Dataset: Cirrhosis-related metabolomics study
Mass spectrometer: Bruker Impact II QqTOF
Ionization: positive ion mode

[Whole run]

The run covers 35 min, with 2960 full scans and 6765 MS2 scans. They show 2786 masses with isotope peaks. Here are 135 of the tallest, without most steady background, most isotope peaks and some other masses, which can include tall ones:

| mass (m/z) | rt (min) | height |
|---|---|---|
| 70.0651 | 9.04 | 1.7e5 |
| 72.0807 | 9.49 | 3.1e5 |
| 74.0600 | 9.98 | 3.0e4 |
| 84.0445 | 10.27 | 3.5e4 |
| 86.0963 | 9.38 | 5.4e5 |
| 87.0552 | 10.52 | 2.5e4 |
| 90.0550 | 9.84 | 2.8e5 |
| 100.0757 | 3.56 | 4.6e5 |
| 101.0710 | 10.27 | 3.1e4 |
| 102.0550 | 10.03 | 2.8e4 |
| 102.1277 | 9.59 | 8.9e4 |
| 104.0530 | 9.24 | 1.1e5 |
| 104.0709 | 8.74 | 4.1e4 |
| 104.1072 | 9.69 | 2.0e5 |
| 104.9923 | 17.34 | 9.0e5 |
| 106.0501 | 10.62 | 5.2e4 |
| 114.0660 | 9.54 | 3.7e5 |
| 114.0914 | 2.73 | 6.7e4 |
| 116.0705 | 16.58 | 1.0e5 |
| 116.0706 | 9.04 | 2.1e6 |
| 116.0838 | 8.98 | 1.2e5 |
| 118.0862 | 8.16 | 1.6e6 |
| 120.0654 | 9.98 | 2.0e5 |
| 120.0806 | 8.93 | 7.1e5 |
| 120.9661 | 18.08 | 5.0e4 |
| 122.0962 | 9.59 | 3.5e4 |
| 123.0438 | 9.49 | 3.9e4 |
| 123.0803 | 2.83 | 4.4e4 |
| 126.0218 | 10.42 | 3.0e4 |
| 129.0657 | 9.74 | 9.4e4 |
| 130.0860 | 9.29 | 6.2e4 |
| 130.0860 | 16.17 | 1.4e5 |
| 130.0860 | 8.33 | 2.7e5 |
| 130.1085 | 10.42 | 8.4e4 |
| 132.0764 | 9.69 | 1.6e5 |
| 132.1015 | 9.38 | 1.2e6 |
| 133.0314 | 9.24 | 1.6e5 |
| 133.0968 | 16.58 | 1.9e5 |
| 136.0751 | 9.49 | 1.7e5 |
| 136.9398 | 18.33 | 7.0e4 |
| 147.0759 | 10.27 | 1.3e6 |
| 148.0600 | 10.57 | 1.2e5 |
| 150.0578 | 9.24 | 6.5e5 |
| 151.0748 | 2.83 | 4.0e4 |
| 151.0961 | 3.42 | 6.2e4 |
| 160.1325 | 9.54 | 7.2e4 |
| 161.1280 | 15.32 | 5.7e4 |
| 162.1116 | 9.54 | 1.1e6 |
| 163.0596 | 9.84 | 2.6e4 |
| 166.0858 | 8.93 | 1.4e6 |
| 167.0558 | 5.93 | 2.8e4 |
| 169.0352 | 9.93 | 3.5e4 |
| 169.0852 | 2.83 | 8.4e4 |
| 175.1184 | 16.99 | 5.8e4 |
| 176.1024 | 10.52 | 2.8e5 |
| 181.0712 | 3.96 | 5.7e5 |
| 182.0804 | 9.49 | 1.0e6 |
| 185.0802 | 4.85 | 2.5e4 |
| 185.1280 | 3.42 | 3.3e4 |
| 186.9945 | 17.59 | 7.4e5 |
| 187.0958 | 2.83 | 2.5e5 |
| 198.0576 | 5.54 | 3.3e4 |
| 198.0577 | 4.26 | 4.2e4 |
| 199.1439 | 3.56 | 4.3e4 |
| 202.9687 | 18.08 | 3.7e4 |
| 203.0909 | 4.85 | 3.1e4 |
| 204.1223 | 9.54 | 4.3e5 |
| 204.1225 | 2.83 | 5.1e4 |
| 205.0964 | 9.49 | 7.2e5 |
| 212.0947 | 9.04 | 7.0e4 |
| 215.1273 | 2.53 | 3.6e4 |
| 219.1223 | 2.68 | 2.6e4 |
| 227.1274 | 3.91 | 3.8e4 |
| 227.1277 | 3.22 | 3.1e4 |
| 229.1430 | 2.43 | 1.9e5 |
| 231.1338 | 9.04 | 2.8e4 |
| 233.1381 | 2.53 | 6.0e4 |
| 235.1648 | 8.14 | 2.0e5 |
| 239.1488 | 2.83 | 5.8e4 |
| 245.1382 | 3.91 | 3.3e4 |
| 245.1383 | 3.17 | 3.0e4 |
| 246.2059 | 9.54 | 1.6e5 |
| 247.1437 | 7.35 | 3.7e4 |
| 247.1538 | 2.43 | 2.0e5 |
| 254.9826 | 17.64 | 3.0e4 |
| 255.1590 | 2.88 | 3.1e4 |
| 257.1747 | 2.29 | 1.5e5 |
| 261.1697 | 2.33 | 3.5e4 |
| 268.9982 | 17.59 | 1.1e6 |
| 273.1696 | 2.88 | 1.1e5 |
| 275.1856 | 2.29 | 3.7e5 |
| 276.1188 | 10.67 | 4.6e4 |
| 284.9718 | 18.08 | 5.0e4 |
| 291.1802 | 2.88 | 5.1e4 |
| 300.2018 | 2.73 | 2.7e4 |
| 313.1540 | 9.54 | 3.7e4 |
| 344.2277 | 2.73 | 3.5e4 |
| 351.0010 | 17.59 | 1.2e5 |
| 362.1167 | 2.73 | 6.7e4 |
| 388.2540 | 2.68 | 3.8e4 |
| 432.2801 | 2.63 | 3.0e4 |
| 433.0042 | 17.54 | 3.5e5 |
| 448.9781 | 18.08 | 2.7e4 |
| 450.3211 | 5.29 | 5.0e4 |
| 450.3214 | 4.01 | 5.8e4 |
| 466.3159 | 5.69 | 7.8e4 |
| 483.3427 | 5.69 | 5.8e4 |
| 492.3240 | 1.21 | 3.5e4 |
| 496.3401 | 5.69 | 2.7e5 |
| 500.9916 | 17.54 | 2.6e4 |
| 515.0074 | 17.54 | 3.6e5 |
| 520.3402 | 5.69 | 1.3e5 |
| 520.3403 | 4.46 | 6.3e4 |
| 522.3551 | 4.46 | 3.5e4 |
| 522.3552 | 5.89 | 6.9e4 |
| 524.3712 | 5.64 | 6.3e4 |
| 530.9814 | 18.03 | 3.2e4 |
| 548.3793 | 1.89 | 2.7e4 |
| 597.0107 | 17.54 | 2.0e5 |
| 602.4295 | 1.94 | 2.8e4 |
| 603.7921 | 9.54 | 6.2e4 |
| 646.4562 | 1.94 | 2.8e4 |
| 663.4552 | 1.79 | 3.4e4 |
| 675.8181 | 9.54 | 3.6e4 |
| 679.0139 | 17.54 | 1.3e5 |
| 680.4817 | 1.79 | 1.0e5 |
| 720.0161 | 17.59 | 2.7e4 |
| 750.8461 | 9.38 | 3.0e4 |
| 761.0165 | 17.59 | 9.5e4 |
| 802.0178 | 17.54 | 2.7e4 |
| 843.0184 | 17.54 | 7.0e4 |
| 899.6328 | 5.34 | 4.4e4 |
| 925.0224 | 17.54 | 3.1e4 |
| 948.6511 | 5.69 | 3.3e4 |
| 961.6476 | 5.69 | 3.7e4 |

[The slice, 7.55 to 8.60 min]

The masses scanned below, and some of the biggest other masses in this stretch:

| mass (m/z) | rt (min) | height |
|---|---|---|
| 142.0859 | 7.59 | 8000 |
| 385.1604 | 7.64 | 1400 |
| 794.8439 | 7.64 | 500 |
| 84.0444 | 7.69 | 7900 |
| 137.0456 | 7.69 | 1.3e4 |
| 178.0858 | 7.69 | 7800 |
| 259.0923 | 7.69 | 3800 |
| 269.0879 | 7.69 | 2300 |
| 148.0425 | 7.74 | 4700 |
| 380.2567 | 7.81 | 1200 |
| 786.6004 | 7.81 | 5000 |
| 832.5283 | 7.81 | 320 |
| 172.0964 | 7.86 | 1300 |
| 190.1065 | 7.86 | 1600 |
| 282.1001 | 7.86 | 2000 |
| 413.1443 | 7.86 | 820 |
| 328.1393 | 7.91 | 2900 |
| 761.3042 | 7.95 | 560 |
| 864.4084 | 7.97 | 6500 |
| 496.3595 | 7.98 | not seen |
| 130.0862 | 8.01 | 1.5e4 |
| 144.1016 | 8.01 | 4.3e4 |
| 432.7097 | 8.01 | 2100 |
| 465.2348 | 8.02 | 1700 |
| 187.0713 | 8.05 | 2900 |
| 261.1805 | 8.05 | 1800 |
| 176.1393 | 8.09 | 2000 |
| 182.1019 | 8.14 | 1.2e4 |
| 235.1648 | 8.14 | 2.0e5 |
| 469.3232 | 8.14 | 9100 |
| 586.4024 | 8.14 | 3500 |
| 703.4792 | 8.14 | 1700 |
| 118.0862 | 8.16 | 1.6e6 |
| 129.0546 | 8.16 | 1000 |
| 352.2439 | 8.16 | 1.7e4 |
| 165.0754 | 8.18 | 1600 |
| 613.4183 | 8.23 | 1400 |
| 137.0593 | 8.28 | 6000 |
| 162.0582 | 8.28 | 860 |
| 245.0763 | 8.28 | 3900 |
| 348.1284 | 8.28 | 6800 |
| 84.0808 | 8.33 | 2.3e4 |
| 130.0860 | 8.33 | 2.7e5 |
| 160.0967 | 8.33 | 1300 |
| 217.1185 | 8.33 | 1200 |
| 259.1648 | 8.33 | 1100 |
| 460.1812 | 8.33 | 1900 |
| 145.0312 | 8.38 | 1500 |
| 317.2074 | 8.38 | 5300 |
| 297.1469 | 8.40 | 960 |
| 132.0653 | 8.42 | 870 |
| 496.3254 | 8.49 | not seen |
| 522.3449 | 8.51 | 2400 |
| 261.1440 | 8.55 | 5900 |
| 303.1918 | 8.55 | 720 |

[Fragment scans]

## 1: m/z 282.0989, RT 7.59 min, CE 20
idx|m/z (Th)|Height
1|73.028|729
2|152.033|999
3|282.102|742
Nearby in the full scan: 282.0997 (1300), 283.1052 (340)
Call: Ion formula probably C10H20NO6S+. This ion alone may not settle the call. (p = 0.74).
Annotated peaks:
  282.102 = C10H20NO6S+ (precursor)
  152.033 = C7H6NO3+
  73.028 = C3H5O2+

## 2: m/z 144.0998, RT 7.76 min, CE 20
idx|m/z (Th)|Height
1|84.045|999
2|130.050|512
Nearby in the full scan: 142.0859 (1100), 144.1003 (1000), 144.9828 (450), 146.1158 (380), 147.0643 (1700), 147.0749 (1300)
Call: Composition C7H14NO2+; not identified further. (p = 0.97).
Annotated peaks:
  84.045 = C4H6NO+ (C3H8O lost)

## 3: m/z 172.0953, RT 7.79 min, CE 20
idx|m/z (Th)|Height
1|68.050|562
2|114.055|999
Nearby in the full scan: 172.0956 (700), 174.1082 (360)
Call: C8H14NO3+; most likely C8H13NO3 as [M+H]+. No structure assigned. (p = 0.83). Class: Carboxylic acids and derivatives.
Possible structures for C8H13NO3 [M+H]+ (probability):
  CC(=O)CC1CCC(C(=O)O)N1 (in silico), p=0.22
  none of these, p=0.78
Annotated peaks:
  114.055 = C5H8NO2+ (C3H6O lost)
  68.050 = C4H6N+ (C4H8O3 lost)

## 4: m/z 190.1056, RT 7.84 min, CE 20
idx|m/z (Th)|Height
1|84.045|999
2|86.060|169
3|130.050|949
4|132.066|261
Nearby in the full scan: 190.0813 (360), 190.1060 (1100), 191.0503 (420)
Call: Ion formula probably C8H16NO4+. (p = 0.85). Class: Carboxylic acids and derivatives.
Annotated peaks:
  132.066 = C5H10NO3+ (C3H6O lost)
  130.050 = C5H8NO3+ (C3H8O lost)
  86.060 = C4H8NO+ (C4H8O3 lost)
  84.045 = C4H6NO+ (C4H10O3 lost)

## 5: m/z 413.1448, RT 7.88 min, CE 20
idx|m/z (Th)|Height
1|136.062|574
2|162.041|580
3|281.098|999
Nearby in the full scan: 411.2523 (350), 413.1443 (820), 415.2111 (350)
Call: [M+H]+ of C15H20N6O8, probably N6-Threonylcarbamoyladenosine, CC(O)C(NC(=O)Nc1ncnc2c1ncn2C1OC(CO)C(O)C1O)C(=O)O. (p = 0.76).
Possible structures for C15H20N6O8 [M+H]+ (probability):
  N6-Threonylcarbamoyladenosine, CC(O)C(NC(=O)Nc1ncnc2c1ncn2C1OC(CO)C(O)C1O)C(=O)O, p=0.76
  none of these, p=0.24

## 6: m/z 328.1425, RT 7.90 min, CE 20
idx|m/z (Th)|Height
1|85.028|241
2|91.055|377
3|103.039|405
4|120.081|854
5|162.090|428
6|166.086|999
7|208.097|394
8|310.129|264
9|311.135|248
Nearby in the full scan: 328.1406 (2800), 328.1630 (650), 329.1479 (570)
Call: C15H22NO7+; most likely C15H21NO7 as [M+H]+. No structure assigned. (p = 0.91). Class: Carboxylic acids and derivatives. A better scan would help confirm this.
Possible structures for C15H21NO7 [M+H]+ (probability):
  O=C(O)C(Cc1ccccc1)NC1OC(CO)C(O)C(O)C1O (in silico), p=0.18
  none of these, p=0.82
Annotated peaks:
  310.129 = C15H20NO6+ (H2O lost)
  208.097 = C11H14NO3+ (C4H8O4 lost)
  166.086 = C9H12NO2+ (C6H10O5 lost)
  162.090 = C10H12NO+ (C5H10O6 lost)
  120.081 = C8H10N+
  103.039 = C4H7O3+
  91.055 = C7H7+
  85.028 = C4H5O2+

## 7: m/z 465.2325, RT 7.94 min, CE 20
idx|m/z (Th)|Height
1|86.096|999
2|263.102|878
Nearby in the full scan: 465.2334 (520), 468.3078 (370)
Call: Ion formula probably C22H33N4O7+. A better scan would help confirm this. (p = 0.73).
Annotated peaks:
  263.102 = C13H15N2O4+
  86.096 = C5H12N+

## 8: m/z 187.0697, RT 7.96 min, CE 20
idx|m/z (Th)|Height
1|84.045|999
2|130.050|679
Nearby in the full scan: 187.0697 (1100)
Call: Composition C7H11N2O4+; not identified further. (p = 0.99).
Possible structures for C7H10N2O4 [M+H]+ (probability):
  NCC(=O)N1C(=O)CCC1C(=O)O (in silico), p=0.14
  Pyroglutamylglycine, O=C(O)CNC(=O)C1CCC(O)=N1, p=0.05
  none of these, p=0.81
Annotated peaks:
  130.050 = C5H8NO3+ (C2H3NO lost)
  84.045 = C4H6NO+ (C3H5NO3 lost)

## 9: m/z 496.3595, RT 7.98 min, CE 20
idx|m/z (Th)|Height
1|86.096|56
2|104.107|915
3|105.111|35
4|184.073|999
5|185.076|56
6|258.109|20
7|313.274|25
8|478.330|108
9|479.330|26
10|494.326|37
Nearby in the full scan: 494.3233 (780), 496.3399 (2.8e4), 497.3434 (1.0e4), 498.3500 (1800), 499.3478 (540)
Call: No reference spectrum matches. Ranked ion formulas (unconfirmed): C26H51NNaO6+, score 0.13. Small ions: 104.107 C5H14NO+, 86.096 C5H12N+. Often a marker: 104.107 (choline); isomers are possible.

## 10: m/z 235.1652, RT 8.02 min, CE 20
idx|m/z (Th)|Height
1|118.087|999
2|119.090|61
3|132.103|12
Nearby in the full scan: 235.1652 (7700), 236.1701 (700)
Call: Composition C10H23N2O4+; not identified further. (p = 0.97).
Annotated peaks:
  118.087 = C5H12NO2+ (C5H11NO2 lost)

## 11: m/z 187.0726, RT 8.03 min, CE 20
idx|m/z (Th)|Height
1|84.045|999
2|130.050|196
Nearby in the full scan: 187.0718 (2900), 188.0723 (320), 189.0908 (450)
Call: Composition C7H11N2O4+; not identified further. (p = 0.99). Class: Carboxylic acids and derivatives.
Possible structures for C7H10N2O4 [M+H]+ (probability):
  NCC(=O)N1C(=O)CCC1C(=O)O (in silico), p=0.14
  Pyroglutamylglycine, O=C(O)CNC(=O)C1CCC(O)=N1, p=0.05
  none of these, p=0.81
Annotated peaks:
  130.050 = C5H8NO3+ (C2H3NO lost)
  84.045 = C4H6NO+ (C3H5NO3 lost)

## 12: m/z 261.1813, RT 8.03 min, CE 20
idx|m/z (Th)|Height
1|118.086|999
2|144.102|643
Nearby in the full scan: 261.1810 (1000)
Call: C12H25N2O4+; most likely C12H24N2O4 as [M+H]+. No structure assigned. (p = 0.72).
Annotated peaks:
  144.102 = C7H14NO2+ (C5H11NO2 lost)
  118.086 = C5H12NO2+ (C7H13NO2 lost)

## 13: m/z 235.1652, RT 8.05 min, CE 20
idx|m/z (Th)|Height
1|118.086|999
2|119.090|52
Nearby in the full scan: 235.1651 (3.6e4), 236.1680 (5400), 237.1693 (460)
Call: Composition C10H23N2O4+; not identified further. (p = 0.97). Class: Carboxylic acids and derivatives.
Annotated peaks:
  118.086 = C5H12NO2+ (C5H11NO2 lost)

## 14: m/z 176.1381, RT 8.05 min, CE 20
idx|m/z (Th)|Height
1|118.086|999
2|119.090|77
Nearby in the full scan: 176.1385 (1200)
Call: Composition C7H18N3O2+; not identified further. (p = 0.96).
Possible structures for C7H17N3O2 [M+H]+ (probability):
  3-[bis(2-hydroxyethyl)amino]propanimidamide, N=C(N)CCN(CCO)CCO, p=0.12
  none of these, p=0.88
Annotated peaks:
  118.086 = C5H12NO2+ (C2H6N2 lost)

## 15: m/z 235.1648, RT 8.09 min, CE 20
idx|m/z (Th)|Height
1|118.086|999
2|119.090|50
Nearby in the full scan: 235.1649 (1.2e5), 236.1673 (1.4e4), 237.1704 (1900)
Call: Composition C10H23N2O4+; not identified further. (p = 0.97).
Annotated peaks:
  118.086 = C5H12NO2+ (C5H11NO2 lost)

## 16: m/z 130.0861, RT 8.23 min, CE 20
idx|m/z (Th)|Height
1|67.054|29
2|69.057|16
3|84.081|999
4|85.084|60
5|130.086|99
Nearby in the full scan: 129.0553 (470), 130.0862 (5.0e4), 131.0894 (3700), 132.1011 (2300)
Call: C6H12NO2+; most likely C6H11NO2 as [M+H]+. No structure assigned. (p = 0.98).
Possible structures for C6H11NO2 [M+H]+ (probability):
  Pipecolic acid, O=C(O)C1CCCCN1, p=0.18
  cycloleucine, NC1(C(=O)O)CCCC1, p=0.08
  none of these, p=0.74
Annotated peaks:
  130.086 = C6H12NO2+ (precursor)
  84.081 = C5H10N+ (CH2O2 lost)

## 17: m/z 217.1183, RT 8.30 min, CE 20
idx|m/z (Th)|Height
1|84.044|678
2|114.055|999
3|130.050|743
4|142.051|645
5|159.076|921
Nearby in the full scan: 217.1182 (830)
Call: C9H17N2O4+; most likely C9H16N2O4 as [M+H]+. No structure assigned. (p = 0.95).
Possible structures for C9H16N2O4 [M+H]+ (probability):
  CC(=O)CCNC(CCC(N)=O)C(=O)O (in silico), p=0.14
  none of these, p=0.86
Annotated peaks:
  159.076 = C6H11N2O3+ (C3H6O lost)
  142.051 = C6H8NO3+ (C3H9NO lost)
  130.050 = C5H8NO3+ (C4H9NO lost)
  114.055 = C5H8NO2+ (C4H9NO2 lost)
  84.044 = C4H6NO+ (C5H11NO3 lost)

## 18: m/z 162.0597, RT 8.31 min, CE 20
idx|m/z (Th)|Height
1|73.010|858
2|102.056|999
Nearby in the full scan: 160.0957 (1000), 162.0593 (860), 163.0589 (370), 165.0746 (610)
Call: [M+H]+ of C6H11NO2S; a weak lead is S-allyl-L-cysteine, C=CCSCC(N)C(=O)O or something close to it. (p = 0.67). Class: Carboxylic acids and derivatives. A better scan would help confirm this.
Possible structures (probability):
  S-allyl-L-cysteine, C=CCSCC(N)C(=O)O as [M+H]+, p=0.47
  Fudosteine, NC(CSCCCO)C(=O)O as [M+H-H2O]+, p=0.03
  none of these, p=0.50
Annotated peaks:
  102.056 = C4H8NO2+ (C2H4S lost)
  73.010 = C3H5S+ (C3H7NO2 lost)

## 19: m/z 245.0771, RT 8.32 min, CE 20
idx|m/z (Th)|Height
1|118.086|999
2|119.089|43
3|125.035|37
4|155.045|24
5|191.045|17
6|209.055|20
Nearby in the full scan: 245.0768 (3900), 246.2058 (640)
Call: [M+H]+ of C9H12N2O6, probably Pseudouridine, O=c1[nH]cc(C2OC(CO)C(O)C2O)c(=O)[nH]1.

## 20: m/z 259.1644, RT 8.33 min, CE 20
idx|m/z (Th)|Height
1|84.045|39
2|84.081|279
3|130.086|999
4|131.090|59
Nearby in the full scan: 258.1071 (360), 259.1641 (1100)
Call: Appears at about the same time as scan 16, and the two masses fit one molecule, C6H11NO2, as [M+H]+ there and [2M+H]+ here. That would make the ion C12H23N2O4+.
Annotated peaks:
  130.086 = C6H12NO2+ (C6H11NO2 lost)
  84.081 = C5H10N+ (C7H13NO4 lost)

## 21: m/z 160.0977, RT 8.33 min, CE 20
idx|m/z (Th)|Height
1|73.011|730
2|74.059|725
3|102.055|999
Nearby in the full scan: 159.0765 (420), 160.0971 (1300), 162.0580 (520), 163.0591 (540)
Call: Ion formula probably C7H14NO3+. (p = 0.56).
Possible structures for C7H13NO3 [M+H]+ (probability):
  2-(dimethylamino)-4-oxopentanoic acid, CC(=O)CC(C(=O)O)N(C)C, p=0.33
  2-(3-oxobutylamino)propanoic acid, CC(=O)CCNC(C)C(=O)O, p=0.06
  none of these, p=0.61
Annotated peaks:
  102.055 = C4H8NO2+ (C3H6O lost)
  74.059 = C3H8NO+ (C4H6O2 lost)

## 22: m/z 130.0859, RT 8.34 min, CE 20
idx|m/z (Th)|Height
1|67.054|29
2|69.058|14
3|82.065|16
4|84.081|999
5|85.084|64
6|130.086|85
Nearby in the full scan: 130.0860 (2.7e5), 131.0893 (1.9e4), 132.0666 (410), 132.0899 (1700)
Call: C6H12NO2+; most likely C6H11NO2 as [M+H]+. No structure assigned. (p = 0.99).
Annotated peaks:
  130.086 = C6H12NO2+ (precursor)
  84.081 = C5H10N+ (CH2O2 lost)

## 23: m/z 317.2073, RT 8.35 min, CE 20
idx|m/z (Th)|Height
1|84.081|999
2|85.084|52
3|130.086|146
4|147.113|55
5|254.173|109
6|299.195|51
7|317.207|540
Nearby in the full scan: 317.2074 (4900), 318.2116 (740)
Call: C15H29N2O5+; most likely C15H28N2O5 as [M+H]+. No structure assigned. (p = 0.99). Class: Carboxylic acids and derivatives.
Possible structures for C15H28N2O5 [M+H]+ (probability):
  9-[[(5S)-5-amino-5-carboxypentyl]amino]-9-oxononanoic acid, NC(CCCCNC(=O)CCCCCCCC(=O)O)C(=O)O, p=0.34
  9-[[(1S)-5-amino-1-carboxypentyl]amino]-9-oxononanoic acid, NCCCCC(NC(=O)CCCCCCCC(=O)O)C(=O)O (in silico), p=0.13
  none of these, p=0.53
Annotated peaks:
  317.207 = C15H29N2O5+ (precursor)
  299.195 = C15H27N2O4+ (H2O lost)
  254.173 = C14H24NO3+ (CH5NO2 lost)
  147.113 = C6H15N2O2+ (C9H14O3 lost)
  130.086 = C6H12NO2+ (C9H17NO3 lost)
  84.081 = C5H10N+

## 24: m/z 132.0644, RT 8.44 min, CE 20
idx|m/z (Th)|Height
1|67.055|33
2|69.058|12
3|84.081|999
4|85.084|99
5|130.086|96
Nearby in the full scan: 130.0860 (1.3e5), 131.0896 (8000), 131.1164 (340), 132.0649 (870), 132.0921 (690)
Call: Ion formula probably C5H10NO3+.

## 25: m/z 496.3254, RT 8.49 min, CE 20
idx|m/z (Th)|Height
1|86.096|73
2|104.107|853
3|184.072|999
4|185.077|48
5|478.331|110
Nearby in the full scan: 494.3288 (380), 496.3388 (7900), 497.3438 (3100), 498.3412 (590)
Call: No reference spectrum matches. No formula scored well. Small ions: 104.107 C5H14NO+, 86.096 C5H12N+. Often a marker: 104.107 (choline); isomers are possible.

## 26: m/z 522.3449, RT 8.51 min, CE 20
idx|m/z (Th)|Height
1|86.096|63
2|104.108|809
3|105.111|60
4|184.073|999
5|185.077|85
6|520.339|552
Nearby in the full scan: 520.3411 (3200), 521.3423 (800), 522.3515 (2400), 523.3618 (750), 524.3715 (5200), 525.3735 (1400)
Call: A weak lead: LPC 18:2, C26H50NO7P, [M+H]+. The selected precursor is its M+2 isotope peak. (p = 0.58)

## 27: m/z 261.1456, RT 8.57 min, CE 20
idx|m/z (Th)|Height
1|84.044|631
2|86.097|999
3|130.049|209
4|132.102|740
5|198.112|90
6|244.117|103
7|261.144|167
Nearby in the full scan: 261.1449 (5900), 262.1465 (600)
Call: Putatively gamma-Glutamylleucine (C11H20N2O5, [M+H]+): CC(C)CC(NC(=O)CCC(N)C(=O)O)C(=O)O Regioisomers cannot be ruled out by MS2.
Annotated peaks:
  261.144 = C11H21N2O5+ (precursor)
  244.117 = C11H18NO5+ (NH3 lost)
  198.112 = C10H16NO3+ (CH5NO2 lost)
  132.102 = C6H14NO2+ (C5H7NO3 lost)
  130.049 = C5H8NO3+ (C6H13NO2 lost)
  86.097 = C5H12N+ (C6H9NO5 lost)
  84.044 = C4H6NO+ (C7H15NO4 lost)

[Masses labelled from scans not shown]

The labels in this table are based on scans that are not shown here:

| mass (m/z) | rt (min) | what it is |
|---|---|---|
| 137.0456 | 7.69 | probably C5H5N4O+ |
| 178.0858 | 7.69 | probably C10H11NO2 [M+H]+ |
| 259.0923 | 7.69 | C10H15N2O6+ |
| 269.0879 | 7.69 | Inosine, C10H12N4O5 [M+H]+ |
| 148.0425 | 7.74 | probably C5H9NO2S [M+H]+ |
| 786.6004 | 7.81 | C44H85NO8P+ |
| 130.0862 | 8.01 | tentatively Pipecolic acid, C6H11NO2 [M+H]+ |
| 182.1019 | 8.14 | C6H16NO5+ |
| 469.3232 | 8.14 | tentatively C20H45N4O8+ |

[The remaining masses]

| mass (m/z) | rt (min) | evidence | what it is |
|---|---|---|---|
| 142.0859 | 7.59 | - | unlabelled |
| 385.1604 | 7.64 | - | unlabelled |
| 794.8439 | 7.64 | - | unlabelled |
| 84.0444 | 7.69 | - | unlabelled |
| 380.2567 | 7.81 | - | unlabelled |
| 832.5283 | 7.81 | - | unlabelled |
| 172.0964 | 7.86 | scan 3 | probably C8H13NO3 [M+H]+ |
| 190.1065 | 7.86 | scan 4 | tentatively C8H16NO4+ |
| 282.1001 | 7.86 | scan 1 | tentatively C10H20NO6S+ |
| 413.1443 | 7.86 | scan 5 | likely N6-Threonylcarbamoyladenosine, C15H20N6O8 [M+H]+ |
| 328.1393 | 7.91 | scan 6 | probably C15H21NO7 [M+H]+ |
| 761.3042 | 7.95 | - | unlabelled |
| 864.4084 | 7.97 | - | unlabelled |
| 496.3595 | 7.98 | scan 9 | unlabelled |
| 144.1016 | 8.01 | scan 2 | C7H14NO2+ |
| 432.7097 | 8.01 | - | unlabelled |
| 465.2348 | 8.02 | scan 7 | tentatively C22H33N4O7+ |
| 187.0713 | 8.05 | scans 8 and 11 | C7H11N2O4+ |
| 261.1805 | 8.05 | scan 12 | probably C12H24N2O4 [M+H]+ |
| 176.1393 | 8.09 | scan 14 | C7H18N3O2+ |
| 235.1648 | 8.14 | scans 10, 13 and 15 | C10H23N2O4+ |
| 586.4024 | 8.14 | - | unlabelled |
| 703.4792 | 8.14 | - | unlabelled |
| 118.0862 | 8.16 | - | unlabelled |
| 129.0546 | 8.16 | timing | probably [M+H-2H2O]+ of the molecule that gives 182.1019 (C6H12O5) |
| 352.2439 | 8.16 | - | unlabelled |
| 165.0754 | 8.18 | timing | probably [M+H]+ of the molecule that gives 182.1019 (C6H12O5) |
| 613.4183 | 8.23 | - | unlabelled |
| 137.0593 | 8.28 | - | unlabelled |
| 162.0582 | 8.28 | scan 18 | tentatively S-allyl-L-cysteine or an isomer, C6H11NO2S [M+H]+ |
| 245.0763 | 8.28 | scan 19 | likely Pseudouridine, C9H12N2O6 [M+H]+ |
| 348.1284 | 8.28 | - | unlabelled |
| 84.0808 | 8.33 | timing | probably an in-source fragment of the molecule that gives 130.0860 (C6H11NO2) |
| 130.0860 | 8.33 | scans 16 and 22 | probably C6H11NO2 [M+H]+ |
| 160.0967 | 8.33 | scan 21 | tentatively C7H14NO3+ |
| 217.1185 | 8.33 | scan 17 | probably C9H16N2O4 [M+H]+ |
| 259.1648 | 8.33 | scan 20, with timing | probably [2M+H]+ of the molecule that gives 130.0860 (C6H11NO2) |
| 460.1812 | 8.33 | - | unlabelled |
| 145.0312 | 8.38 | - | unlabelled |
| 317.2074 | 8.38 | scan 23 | probably C15H28N2O5 [M+H]+ |
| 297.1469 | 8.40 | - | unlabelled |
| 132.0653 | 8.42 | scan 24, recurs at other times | tentatively C5H10NO3+ (perhaps background, or a peak's tail) |
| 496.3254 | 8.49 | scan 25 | unlabelled |
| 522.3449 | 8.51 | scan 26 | perhaps an isotope peak of C26H51NO7P+ |
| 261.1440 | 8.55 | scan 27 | putatively gamma-Glutamylleucine or an isomer, C11H20N2O5 [M+H]+ |
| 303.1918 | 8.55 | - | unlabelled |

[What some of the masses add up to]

- At 8.14 min, 3 masses probably come from one molecule, C6H12O5: 182.1019 [M+NH4]+, 165.0754 [M+H]+ and 129.0546 [M+H-2H2O]+.
- At 8.33 min, 3 masses probably come from one molecule, C6H11NO2: 130.0860 [M+H]+, 259.1648 [2M+H]+ and 84.0808 fragment.